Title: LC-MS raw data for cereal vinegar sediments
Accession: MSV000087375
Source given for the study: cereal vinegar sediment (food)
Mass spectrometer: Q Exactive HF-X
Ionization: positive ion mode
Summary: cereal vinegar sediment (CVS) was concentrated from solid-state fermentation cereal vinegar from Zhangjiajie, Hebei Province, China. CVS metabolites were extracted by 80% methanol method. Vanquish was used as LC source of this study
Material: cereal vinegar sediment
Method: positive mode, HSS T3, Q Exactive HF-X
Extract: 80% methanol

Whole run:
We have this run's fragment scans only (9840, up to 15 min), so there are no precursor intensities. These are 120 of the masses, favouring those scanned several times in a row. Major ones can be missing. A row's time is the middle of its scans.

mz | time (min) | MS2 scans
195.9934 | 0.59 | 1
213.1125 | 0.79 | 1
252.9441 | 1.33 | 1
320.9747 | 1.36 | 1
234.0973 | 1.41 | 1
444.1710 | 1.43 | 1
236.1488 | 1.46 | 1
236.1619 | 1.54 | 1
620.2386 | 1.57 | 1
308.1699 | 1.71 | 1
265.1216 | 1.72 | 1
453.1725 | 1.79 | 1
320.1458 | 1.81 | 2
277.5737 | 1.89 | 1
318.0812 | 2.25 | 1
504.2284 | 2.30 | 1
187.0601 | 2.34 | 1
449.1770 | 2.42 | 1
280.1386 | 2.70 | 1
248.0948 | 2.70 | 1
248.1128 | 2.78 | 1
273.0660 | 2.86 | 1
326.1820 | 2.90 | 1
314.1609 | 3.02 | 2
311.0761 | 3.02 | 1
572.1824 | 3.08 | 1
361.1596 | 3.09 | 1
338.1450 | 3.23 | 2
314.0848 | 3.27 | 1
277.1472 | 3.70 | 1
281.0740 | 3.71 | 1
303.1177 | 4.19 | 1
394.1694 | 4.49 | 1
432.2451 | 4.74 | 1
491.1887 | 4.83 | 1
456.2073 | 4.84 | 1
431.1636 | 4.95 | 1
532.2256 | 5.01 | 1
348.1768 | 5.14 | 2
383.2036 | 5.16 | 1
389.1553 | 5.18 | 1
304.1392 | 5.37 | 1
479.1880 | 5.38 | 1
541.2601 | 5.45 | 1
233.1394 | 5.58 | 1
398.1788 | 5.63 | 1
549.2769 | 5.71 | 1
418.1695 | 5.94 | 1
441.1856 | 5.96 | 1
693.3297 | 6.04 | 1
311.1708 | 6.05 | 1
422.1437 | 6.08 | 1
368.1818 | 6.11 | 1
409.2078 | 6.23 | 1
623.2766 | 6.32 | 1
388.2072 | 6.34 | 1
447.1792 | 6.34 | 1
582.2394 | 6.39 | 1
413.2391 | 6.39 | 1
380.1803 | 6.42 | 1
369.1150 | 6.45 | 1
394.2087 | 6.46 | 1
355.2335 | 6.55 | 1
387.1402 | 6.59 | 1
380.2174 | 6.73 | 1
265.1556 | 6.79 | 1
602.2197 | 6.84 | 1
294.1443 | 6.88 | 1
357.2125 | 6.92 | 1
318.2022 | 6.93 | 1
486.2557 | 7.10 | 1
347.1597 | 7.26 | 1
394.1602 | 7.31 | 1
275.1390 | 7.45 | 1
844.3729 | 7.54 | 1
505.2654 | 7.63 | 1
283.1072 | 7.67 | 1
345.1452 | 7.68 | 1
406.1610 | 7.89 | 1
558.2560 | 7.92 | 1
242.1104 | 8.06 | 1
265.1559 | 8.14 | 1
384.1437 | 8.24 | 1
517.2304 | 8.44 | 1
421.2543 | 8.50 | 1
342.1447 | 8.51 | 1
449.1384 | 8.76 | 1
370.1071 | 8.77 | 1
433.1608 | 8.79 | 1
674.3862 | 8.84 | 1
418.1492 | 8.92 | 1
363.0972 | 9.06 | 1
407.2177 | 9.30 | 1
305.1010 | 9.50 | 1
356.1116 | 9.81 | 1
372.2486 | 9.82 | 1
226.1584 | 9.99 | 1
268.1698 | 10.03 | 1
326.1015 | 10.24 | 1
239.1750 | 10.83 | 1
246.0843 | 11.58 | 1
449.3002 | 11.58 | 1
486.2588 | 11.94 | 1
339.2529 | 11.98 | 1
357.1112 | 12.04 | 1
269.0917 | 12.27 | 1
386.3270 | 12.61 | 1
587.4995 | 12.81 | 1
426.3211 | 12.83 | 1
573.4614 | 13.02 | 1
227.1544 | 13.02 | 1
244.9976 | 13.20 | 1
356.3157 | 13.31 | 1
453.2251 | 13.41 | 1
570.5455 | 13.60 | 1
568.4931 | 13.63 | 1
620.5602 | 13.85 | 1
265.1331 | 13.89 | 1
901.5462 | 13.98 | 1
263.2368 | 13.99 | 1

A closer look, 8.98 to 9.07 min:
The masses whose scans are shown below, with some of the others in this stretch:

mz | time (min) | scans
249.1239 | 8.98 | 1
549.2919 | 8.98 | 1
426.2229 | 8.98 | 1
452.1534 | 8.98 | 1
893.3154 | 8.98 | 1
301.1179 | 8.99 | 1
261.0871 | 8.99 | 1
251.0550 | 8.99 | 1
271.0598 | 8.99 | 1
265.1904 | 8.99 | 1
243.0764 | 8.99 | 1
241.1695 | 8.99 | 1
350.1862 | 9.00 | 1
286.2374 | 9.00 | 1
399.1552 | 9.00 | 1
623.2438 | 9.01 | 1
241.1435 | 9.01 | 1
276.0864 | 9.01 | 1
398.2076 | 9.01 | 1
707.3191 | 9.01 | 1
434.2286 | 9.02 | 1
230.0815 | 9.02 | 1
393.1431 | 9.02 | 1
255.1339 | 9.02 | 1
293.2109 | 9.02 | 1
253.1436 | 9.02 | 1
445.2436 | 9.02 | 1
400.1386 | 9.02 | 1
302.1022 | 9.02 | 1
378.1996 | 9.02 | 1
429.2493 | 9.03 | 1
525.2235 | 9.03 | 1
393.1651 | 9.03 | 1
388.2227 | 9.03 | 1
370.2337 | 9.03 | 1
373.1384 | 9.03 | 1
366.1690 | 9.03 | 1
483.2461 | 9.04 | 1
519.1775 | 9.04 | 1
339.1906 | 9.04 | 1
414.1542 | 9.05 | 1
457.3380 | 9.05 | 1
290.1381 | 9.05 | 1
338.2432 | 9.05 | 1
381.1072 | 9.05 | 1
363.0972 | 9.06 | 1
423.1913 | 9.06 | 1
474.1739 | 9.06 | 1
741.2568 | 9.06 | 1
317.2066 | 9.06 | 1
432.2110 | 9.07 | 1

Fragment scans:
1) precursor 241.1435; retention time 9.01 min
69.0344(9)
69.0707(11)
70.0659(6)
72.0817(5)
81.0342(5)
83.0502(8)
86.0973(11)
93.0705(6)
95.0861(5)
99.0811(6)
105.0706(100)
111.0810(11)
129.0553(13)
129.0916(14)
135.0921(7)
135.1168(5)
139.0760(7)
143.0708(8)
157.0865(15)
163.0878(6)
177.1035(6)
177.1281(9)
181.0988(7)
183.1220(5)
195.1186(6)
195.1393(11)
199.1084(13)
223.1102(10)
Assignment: Precursor loses CH2O2 to 195.1393. Small ions: 157.0865 C8H13O3+, 143.0708 C7H11O3+, 139.0760 C8H11O2+, 135.0921 C8H11N2+, 129.0916 C7H13O2+, 129.0553 C6H9O3+, 111.0810 C7H11O+, 105.0706 C8H9+, 99.0811 C6H11O+, 95.0861 C7H11+, 93.0705 C7H9+, 86.0973 C5H12N+, 70.0659 C4H8N+, 69.0707 C5H9+, 69.0344 C4H5O+.

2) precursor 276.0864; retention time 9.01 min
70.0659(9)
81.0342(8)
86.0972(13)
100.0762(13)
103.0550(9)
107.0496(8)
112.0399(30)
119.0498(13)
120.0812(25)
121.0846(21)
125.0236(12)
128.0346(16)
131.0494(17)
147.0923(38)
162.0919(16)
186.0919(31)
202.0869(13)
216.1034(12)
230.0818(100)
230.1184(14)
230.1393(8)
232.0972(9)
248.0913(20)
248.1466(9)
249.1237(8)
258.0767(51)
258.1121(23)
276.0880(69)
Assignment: C14H14NO5+; most likely C14H13NO5 as [M+H]+. No structure assigned. (p = 0.85).
Peak formulas, by exact mass:
- 70.0659 C4H8N+
- 81.0342 C5H5O+
- 103.0550 C8H7+
- 107.0496 C7H7O+
- 112.0399 C5H6NO2+
- 119.0498 C8H7O+
- 120.0812 C8H10N+
- 125.0236 C6H5O3+
- 128.0346 C5H6NO3+
- 131.0494 C9H7O+
- 162.0919 C10H12NO+
- 186.0919 C12H12NO+ loss of C2H2O4
- 202.0869 C12H12NO2+ loss of C2H2O3
- 230.0818 C13H12NO3+ loss of CH2O2
- 232.0972 C13H14NO3+ loss of CO2
- 258.0767 C14H12NO4+ loss of H2O
- 276.0880 C14H14NO5+ (precursor)

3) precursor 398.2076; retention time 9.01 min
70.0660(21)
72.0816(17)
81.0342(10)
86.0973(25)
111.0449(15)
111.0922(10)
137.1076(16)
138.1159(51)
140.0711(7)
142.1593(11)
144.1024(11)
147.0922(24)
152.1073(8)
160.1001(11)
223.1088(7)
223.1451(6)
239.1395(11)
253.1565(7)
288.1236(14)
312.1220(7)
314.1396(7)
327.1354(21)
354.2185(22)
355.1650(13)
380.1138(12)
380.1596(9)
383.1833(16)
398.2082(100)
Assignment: Formula only (level 4): C22H27N3O4, [M+H]+.
Peak formulas, by exact mass:
- 70.0660 C4H8N+
- 72.0816 C4H10N+
- 81.0342 C5H5O+
- 86.0973 C5H12N+
- 111.0449 C6H7O2+
- 111.0922 C6H11N2+
- 137.1076 C8H13N2+
- 140.0711 C7H10NO2+
- 142.1593 C9H20N+
- 144.1024 C7H14NO2+
- 147.0922 C9H11N2+
- 152.1073 C9H14NO+
- 160.1001 C10H12N2+•
- 223.1088 C11H15N2O3+
- 223.1451 C12H19N2O2+
- 239.1395 C12H19N2O3+
- 253.1565 C13H21N2O3+
- 288.1236 C16H18NO4+
- 314.1396 C18H20NO4+ loss of C4H8N2
- 327.1354 C18H19N2O4+ loss of C4H9N
- 354.2185 C21H28N3O2+ loss of CO2
- 398.2082 C22H28N3O4+ (precursor)

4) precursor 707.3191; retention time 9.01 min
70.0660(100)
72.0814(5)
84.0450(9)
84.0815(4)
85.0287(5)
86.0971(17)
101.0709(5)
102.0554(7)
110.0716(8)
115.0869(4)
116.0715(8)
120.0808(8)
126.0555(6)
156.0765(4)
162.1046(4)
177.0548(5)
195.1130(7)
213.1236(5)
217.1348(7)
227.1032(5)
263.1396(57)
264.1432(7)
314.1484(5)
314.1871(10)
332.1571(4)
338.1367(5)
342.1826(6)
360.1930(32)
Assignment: Small ions: 126.0555 C6H8NO2+, 116.0715 C5H10NO2+, 110.0716 C5H8N3+, 102.0554 C4H8NO2+, 86.0971 C5H12N+, 85.0287 C4H5O2+, 84.0450 C4H6NO+, 72.0814 C4H10N+, 70.0660 C4H8N+. Often a marker: 86.0971 (leucine or isoleucine immonium), 70.0660 (proline immonium); isomers are possible.

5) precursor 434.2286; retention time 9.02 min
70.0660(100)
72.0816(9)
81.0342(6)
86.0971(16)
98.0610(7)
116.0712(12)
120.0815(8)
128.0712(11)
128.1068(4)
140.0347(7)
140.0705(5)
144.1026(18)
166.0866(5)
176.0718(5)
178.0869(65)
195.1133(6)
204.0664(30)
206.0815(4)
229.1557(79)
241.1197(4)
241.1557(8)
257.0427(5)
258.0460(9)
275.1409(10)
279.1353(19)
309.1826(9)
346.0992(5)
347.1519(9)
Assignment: C22H32N3O6+; most likely C22H31N3O6 as [M+H]+. No structure assigned. (p = 0.95).
Peak formulas, by exact mass:
- 70.0660 C4H8N+
- 72.0816 C4H10N+
- 81.0342 C5H5O+
- 86.0971 C5H12N+
- 98.0610 C5H8NO+
- 116.0712 C5H10NO2+
- 120.0815 C8H10N+
- 128.0712 C6H10NO2+
- 128.1068 C7H14NO+
- 140.0347 C6H6NO3+
- 140.0705 C7H10NO2+
- 144.1026 C7H14NO2+
- 166.0866 C9H12NO2+
- 176.0718 C10H10NO2+
- 178.0869 C10H12NO2+
- 195.1133 C10H15N2O2+
- 204.0664 C11H10NO3+
- 206.0815 C11H12NO3+
- 229.1557 C11H21N2O3+
- 241.1197 C11H17N2O4+
- 241.1557 C12H21N2O3+
- 275.1409 C15H19N2O3+
- 279.1353 C14H19N2O4+
- 309.1826 C16H25N2O4+

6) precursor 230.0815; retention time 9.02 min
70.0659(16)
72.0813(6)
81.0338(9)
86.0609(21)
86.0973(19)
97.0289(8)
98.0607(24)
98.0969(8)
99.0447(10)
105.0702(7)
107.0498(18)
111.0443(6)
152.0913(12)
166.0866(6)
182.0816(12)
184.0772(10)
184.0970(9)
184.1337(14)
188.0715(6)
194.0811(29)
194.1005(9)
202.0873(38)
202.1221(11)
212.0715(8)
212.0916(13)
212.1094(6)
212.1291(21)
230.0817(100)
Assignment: Ion formula C13H12NO3+; adduct and structure open.

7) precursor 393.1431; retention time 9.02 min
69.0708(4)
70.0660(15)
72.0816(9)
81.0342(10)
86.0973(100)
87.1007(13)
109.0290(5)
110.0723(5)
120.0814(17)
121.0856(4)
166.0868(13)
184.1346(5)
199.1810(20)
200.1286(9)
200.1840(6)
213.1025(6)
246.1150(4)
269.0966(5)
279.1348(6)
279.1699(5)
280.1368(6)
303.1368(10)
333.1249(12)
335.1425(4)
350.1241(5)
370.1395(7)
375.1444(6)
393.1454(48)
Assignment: Small ions: 120.0814 C8H10N+, 109.0290 C6H5O2+, 86.0973 C5H12N+, 81.0342 C5H5O+, 72.0816 C4H10N+, 70.0660 C4H8N+. Often a marker: 120.0814 (phenylalanine immonium), 86.0973 (leucine or isoleucine immonium), 70.0660 (proline immonium); isomers are possible.

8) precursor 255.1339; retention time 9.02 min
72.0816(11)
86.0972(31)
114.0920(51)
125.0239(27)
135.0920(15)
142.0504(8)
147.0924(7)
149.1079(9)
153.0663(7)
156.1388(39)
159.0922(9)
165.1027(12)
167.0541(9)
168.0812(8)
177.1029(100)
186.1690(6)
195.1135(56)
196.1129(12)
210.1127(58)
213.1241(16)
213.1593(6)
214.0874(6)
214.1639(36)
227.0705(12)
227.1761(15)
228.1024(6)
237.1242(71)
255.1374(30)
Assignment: C12H19N2O4+; most likely C12H18N2O4 as [M+H]+. No structure assigned. (p = 0.85).
Peak formulas, by exact mass:
- 72.0816 C4H10N+
- 86.0972 C5H12N+
- 114.0920 C6H12NO+
- 125.0239 C6H5O3+
- 135.0920 C8H11N2+
- 142.0504 C6H8NO3+
- 147.0924 C9H11N2+
- 149.1079 C9H13N2+
- 153.0663 C7H9N2O2+
- 156.1388 C9H18NO+ loss of C3HNO3
- 159.0922 C10H11N2+
- 165.1027 C9H13N2O+ loss of C3H6O3
- 177.1029 C10H13N2O+ loss of C2H6O3
- 195.1135 C10H15N2O2+ loss of C2H4O2
- 210.1127 C11H16NO3+ loss of CH3NO
- 213.1241 C10H17N2O3+ loss of C2H2O
- 237.1242 C12H17N2O3+ loss of H2O
- 255.1374 C12H19N2O4+ (precursor)

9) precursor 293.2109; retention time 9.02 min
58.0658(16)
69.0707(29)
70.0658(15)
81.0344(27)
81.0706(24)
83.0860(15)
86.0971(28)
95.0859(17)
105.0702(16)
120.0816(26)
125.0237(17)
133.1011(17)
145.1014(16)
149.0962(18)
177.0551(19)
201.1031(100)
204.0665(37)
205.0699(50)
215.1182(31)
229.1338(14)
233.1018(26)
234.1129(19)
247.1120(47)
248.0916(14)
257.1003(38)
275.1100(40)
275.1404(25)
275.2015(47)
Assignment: Precursor loses H2O to 275.2015. Small ions: 145.1014 C11H13+, 125.0237 C6H5O3+, 105.0702 C8H9+, 95.0859 C7H11+, 86.0971 C5H12N+, 83.0860 C6H11+, 81.0706 C6H9+, 70.0658 C4H8N+, 69.0707 C5H9+, 58.0658 C3H8N+. Often a marker: 86.0971 (leucine or isoleucine immonium), 70.0658 (proline immonium); isomers are possible.

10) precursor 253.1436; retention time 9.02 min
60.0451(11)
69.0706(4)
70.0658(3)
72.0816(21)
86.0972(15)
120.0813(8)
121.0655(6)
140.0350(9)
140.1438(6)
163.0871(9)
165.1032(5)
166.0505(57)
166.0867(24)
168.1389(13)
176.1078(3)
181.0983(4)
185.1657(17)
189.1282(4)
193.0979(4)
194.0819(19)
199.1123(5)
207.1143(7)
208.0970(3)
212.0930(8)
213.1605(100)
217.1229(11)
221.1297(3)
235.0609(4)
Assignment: Precursor loses 2 H2O to 217.1229. Small ions: 121.0655 C8H9O+, 120.0813 C8H10N+, 86.0972 C5H12N+, 72.0816 C4H10N+, 60.0451 C2H6NO+. Often a marker: 86.0972 (leucine or isoleucine immonium); isomers are possible.

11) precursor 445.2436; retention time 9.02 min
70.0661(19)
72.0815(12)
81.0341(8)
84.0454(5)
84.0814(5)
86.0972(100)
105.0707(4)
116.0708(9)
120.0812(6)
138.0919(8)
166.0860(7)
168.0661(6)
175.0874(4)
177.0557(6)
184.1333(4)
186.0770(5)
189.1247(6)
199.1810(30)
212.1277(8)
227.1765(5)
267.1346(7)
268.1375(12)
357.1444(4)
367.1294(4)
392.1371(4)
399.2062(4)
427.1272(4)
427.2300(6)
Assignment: Small ions: 168.0661 C8H10NO3+, 138.0919 C8H12NO+, 120.0812 C8H10N+, 116.0708 C5H10NO2+, 86.0972 C5H12N+, 81.0341 C5H5O+, 72.0815 C4H10N+. Often a marker: 86.0972 (leucine or isoleucine immonium); isomers are possible. Ranked ion formulas (unconfirmed): C23H33N4O5+, score 0.15.

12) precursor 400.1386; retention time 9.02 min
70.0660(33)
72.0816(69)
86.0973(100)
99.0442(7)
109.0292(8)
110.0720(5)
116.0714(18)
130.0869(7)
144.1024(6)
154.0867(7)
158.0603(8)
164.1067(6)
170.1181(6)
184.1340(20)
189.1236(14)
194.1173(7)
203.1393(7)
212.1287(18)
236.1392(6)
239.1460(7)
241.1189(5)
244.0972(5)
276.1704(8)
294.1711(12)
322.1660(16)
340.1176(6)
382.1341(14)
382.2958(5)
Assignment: Small ions: 170.1181 C9H16NO2+, 158.0603 C10H8NO+, 154.0867 C8H12NO2+, 144.1024 C7H14NO2+, 130.0869 C6H12NO2+, 116.0714 C5H10NO2+, 110.0720 C5H8N3+, 109.0292 C6H5O2+, 99.0442 C5H7O2+, 86.0973 C5H12N+, 72.0816 C4H10N+, 70.0660 C4H8N+. Often a marker: 86.0973 (leucine or isoleucine immonium), 70.0660 (proline immonium); isomers are possible.

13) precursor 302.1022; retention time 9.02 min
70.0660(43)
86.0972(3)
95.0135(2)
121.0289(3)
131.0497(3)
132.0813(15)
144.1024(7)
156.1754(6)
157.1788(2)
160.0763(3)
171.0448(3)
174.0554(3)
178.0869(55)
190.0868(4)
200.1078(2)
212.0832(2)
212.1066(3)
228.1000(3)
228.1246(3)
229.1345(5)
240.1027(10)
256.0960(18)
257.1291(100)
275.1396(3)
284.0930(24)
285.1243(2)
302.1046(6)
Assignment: C16H16NO5+; most likely C16H15NO5 as [M+H]+. No structure assigned. (p = 0.72).
Peak formulas, by exact mass:
- 70.0660 C4H8N+
- 132.0813 C9H10N+
- 178.0869 C10H12NO2+
- 240.1027 C15H14NO2+ loss of CH2O3
- 284.0930 C16H14NO4+ loss of H2O
- 302.1046 C16H16NO5+ (precursor)

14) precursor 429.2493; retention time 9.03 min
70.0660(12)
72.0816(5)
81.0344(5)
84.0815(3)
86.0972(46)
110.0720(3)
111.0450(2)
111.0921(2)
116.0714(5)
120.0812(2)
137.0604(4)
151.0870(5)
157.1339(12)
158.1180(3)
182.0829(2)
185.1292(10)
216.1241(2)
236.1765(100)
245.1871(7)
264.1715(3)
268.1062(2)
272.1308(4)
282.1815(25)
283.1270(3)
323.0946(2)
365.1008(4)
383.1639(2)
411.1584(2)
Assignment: Small ions: 157.1339 C8H17N2O+, 116.0714 C5H10NO2+, 86.0972 C5H12N+, 81.0344 C5H5O+, 70.0660 C4H8N+. Often a marker: 86.0972 (leucine or isoleucine immonium); isomers are possible. Ranked ion formulas (unconfirmed): C23H33N4O4+, score 0.34.

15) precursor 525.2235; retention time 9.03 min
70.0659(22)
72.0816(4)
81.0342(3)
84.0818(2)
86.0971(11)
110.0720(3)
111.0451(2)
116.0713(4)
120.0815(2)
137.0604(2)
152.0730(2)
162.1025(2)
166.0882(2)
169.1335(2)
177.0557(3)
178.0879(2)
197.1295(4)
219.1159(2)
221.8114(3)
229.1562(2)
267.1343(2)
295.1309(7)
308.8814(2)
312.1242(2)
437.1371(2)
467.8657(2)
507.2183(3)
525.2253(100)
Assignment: Small ions: 137.0604 C8H9O2+, 120.0815 C8H10N+, 116.0713 C5H10NO2+, 111.0451 C6H7O2+, 110.0720 C5H8N3+, 86.0971 C5H12N+, 81.0342 C5H5O+, 72.0816 C4H10N+, 70.0659 C4H8N+. Often a marker: 86.0971 (leucine or isoleucine immonium), 70.0659 (proline immonium); isomers are possible.

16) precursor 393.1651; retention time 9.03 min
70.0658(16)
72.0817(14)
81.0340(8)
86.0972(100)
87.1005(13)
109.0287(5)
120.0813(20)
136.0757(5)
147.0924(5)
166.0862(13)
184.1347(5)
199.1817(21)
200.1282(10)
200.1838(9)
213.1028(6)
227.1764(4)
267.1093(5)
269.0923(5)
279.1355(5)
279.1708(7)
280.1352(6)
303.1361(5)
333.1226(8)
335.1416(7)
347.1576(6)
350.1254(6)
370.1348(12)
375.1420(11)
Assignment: Tentative composition C19H25N2O7+. (p = 0.72).
Peak formulas, by exact mass:
- 70.0658 C4H8N+
- 72.0817 C4H10N+
- 81.0340 C5H5O+
- 86.0972 C5H12N+
- 109.0287 C6H5O2+
- 120.0813 C8H10N+
- 136.0757 C8H10NO+
- 147.0924 C9H11N2+
- 166.0862 C9H12NO2+
- 184.1347 C10H18NO2+
- 200.1282 C10H18NO3+
- 213.1028 C13H13N2O+
- 279.1355 C14H19N2O4+
- 279.1708 C15H23N2O3+
- 280.1352 C18H18NO2+
- 303.1361 C16H19N2O4+ loss of C3H6O3
- 350.1254 C17H20NO7+ loss of C2H5N

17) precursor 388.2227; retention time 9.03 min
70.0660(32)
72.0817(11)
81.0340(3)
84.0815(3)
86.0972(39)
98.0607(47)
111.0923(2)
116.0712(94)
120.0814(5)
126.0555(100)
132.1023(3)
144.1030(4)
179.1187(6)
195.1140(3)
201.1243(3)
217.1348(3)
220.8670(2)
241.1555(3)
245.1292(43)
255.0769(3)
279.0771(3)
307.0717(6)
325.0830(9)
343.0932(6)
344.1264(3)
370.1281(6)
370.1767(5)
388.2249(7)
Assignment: C21H30N3O4+; most likely C21H29N3O4 as [M+H]+. No structure assigned. (p = 0.94).
Peak formulas, by exact mass:
- 70.0660 C4H8N+
- 72.0817 C4H10N+
- 86.0972 C5H12N+
- 98.0607 C5H8NO+
- 116.0712 C5H10NO2+
- 120.0814 C8H10N+
- 126.0555 C6H8NO2+
- 144.1030 C7H14NO2+
- 179.1187 C10H15N2O+
- 245.1292 C14H17N2O2+
- 388.2249 C21H30N3O4+ (precursor)

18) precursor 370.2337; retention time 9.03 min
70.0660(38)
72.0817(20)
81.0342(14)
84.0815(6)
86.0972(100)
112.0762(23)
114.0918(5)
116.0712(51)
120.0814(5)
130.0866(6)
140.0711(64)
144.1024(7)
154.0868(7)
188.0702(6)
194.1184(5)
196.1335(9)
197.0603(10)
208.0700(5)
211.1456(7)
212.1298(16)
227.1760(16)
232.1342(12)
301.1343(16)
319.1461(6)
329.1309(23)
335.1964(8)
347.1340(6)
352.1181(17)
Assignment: Tentative composition C18H32N3O5+. (p = 0.55).
Peak formulas, by exact mass:
- 70.0660 C4H8N+
- 72.0817 C4H10N+
- 81.0342 C5H5O+
- 84.0815 C5H10N+
- 86.0972 C5H12N+
- 112.0762 C6H10NO+
- 114.0918 C6H12NO+
- 116.0712 C5H10NO2+
- 120.0814 C8H10N+
- 130.0866 C6H12NO2+
- 140.0711 C7H10NO2+
- 144.1024 C7H14NO2+
- 154.0868 C8H12NO2+
- 194.1184 C11H16NO2+
- 196.1335 C11H18NO2+
- 197.0603 C13H9O2+
- 211.1456 C11H19N2O2+
- 212.1298 C11H18NO3+
- 227.1760 C12H23N2O2+

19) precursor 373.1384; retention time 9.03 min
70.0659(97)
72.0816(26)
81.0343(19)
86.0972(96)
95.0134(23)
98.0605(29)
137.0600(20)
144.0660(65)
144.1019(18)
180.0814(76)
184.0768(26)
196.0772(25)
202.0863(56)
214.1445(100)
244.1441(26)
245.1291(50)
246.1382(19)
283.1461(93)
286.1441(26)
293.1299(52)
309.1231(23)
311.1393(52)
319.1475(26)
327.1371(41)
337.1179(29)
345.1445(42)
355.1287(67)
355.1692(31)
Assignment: Precursor loses H2O to 355.1287, CO to 345.1445, 2 H2O to 337.1179, CH2O2 + H2O to 309.1231. Small ions: 144.0660 C6H10NO3+, 98.0605 C5H8NO+, 95.0134 C5H3O2+, 86.0972 C5H12N+, 81.0343 C5H5O+, 72.0816 C4H10N+, 70.0659 C4H8N+. Often a marker: 86.0972 (leucine or isoleucine immonium), 70.0659 (proline immonium); isomers are possible.

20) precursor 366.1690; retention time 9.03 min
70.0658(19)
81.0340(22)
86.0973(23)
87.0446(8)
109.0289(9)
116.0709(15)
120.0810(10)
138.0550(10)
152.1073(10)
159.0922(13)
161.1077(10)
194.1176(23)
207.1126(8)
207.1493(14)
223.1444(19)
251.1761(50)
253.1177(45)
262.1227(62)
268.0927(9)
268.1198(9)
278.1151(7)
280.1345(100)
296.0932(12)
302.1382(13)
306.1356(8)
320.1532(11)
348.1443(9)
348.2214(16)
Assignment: Small ions: 161.1077 C10H13N2+, 159.0922 C10H11N2+, 152.1073 C9H14NO+, 120.0810 C8H10N+, 116.0709 C5H10NO2+, 109.0289 C6H5O2+, 87.0446 C4H7O2+, 86.0973 C5H12N+, 81.0340 C5H5O+, 70.0658 C4H8N+. Often a marker: 86.0973 (leucine or isoleucine immonium), 70.0658 (proline immonium); isomers are possible.

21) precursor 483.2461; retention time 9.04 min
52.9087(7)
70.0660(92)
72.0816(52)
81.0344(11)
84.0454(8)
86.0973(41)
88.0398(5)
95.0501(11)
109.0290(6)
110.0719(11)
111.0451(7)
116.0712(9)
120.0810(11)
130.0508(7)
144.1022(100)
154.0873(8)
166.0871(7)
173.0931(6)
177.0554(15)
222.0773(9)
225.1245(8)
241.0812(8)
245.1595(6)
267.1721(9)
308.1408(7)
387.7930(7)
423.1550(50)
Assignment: Small ions: 173.0931 C7H13N2O3+, 166.0871 C9H12NO2+, 154.0873 C8H12NO2+, 144.1022 C7H14NO2+, 130.0508 C5H8NO3+, 120.0810 C8H10N+, 116.0712 C5H10NO2+, 111.0451 C6H7O2+, 110.0719 C5H8N3+, 109.0290 C6H5O2+, 88.0398 C3H6NO2+, 86.0973 C5H12N+, 81.0344 C5H5O+, 72.0816 C4H10N+, 70.0660 C4H8N+. Often a marker: 86.0973 (leucine or isoleucine immonium), 70.0660 (proline immonium); isomers are possible.

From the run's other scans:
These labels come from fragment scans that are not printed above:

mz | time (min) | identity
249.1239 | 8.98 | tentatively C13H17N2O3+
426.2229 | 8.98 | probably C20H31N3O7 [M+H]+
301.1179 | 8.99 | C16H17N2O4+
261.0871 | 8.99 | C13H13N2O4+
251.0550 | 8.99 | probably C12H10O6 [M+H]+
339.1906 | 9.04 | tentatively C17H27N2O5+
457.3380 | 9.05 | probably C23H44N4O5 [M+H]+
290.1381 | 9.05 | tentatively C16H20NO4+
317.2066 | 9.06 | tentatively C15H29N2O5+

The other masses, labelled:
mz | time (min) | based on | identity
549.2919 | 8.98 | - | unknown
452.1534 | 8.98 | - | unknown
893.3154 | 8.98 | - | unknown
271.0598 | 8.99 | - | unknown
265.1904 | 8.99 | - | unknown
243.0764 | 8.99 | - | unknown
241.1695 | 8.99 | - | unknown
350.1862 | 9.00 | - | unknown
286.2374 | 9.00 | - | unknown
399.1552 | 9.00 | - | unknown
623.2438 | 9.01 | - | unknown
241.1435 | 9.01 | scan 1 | unknown
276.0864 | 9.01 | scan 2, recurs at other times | probably C14H13NO5 [M+H]+ (perhaps background, or a peak's tail)
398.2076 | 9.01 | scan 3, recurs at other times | probably C22H27N3O4 [M+H]+ (perhaps background, or a peak's tail)
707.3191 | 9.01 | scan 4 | unknown
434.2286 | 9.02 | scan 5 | probably C22H31N3O6 [M+H]+
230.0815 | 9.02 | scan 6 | probably C13H12NO3+
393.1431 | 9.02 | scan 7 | unknown
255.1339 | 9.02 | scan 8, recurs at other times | probably C12H18N2O4 [M+H]+ (perhaps background, or a peak's tail)
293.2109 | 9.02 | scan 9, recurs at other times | unknown (perhaps background, or a peak's tail)
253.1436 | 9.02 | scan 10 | unknown
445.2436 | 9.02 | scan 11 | unknown
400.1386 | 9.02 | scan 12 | unknown
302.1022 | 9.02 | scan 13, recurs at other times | probably C16H15NO5 [M+H]+ (perhaps background, or a peak's tail)
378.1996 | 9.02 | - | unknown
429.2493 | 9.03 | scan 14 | unknown
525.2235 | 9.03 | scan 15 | unknown
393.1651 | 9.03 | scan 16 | tentatively C19H25N2O7+
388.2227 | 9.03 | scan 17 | probably C21H29N3O4 [M+H]+
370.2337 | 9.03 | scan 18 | tentatively C18H32N3O5+
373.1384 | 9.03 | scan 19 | unknown
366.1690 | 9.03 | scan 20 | unknown
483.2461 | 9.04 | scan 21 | unknown
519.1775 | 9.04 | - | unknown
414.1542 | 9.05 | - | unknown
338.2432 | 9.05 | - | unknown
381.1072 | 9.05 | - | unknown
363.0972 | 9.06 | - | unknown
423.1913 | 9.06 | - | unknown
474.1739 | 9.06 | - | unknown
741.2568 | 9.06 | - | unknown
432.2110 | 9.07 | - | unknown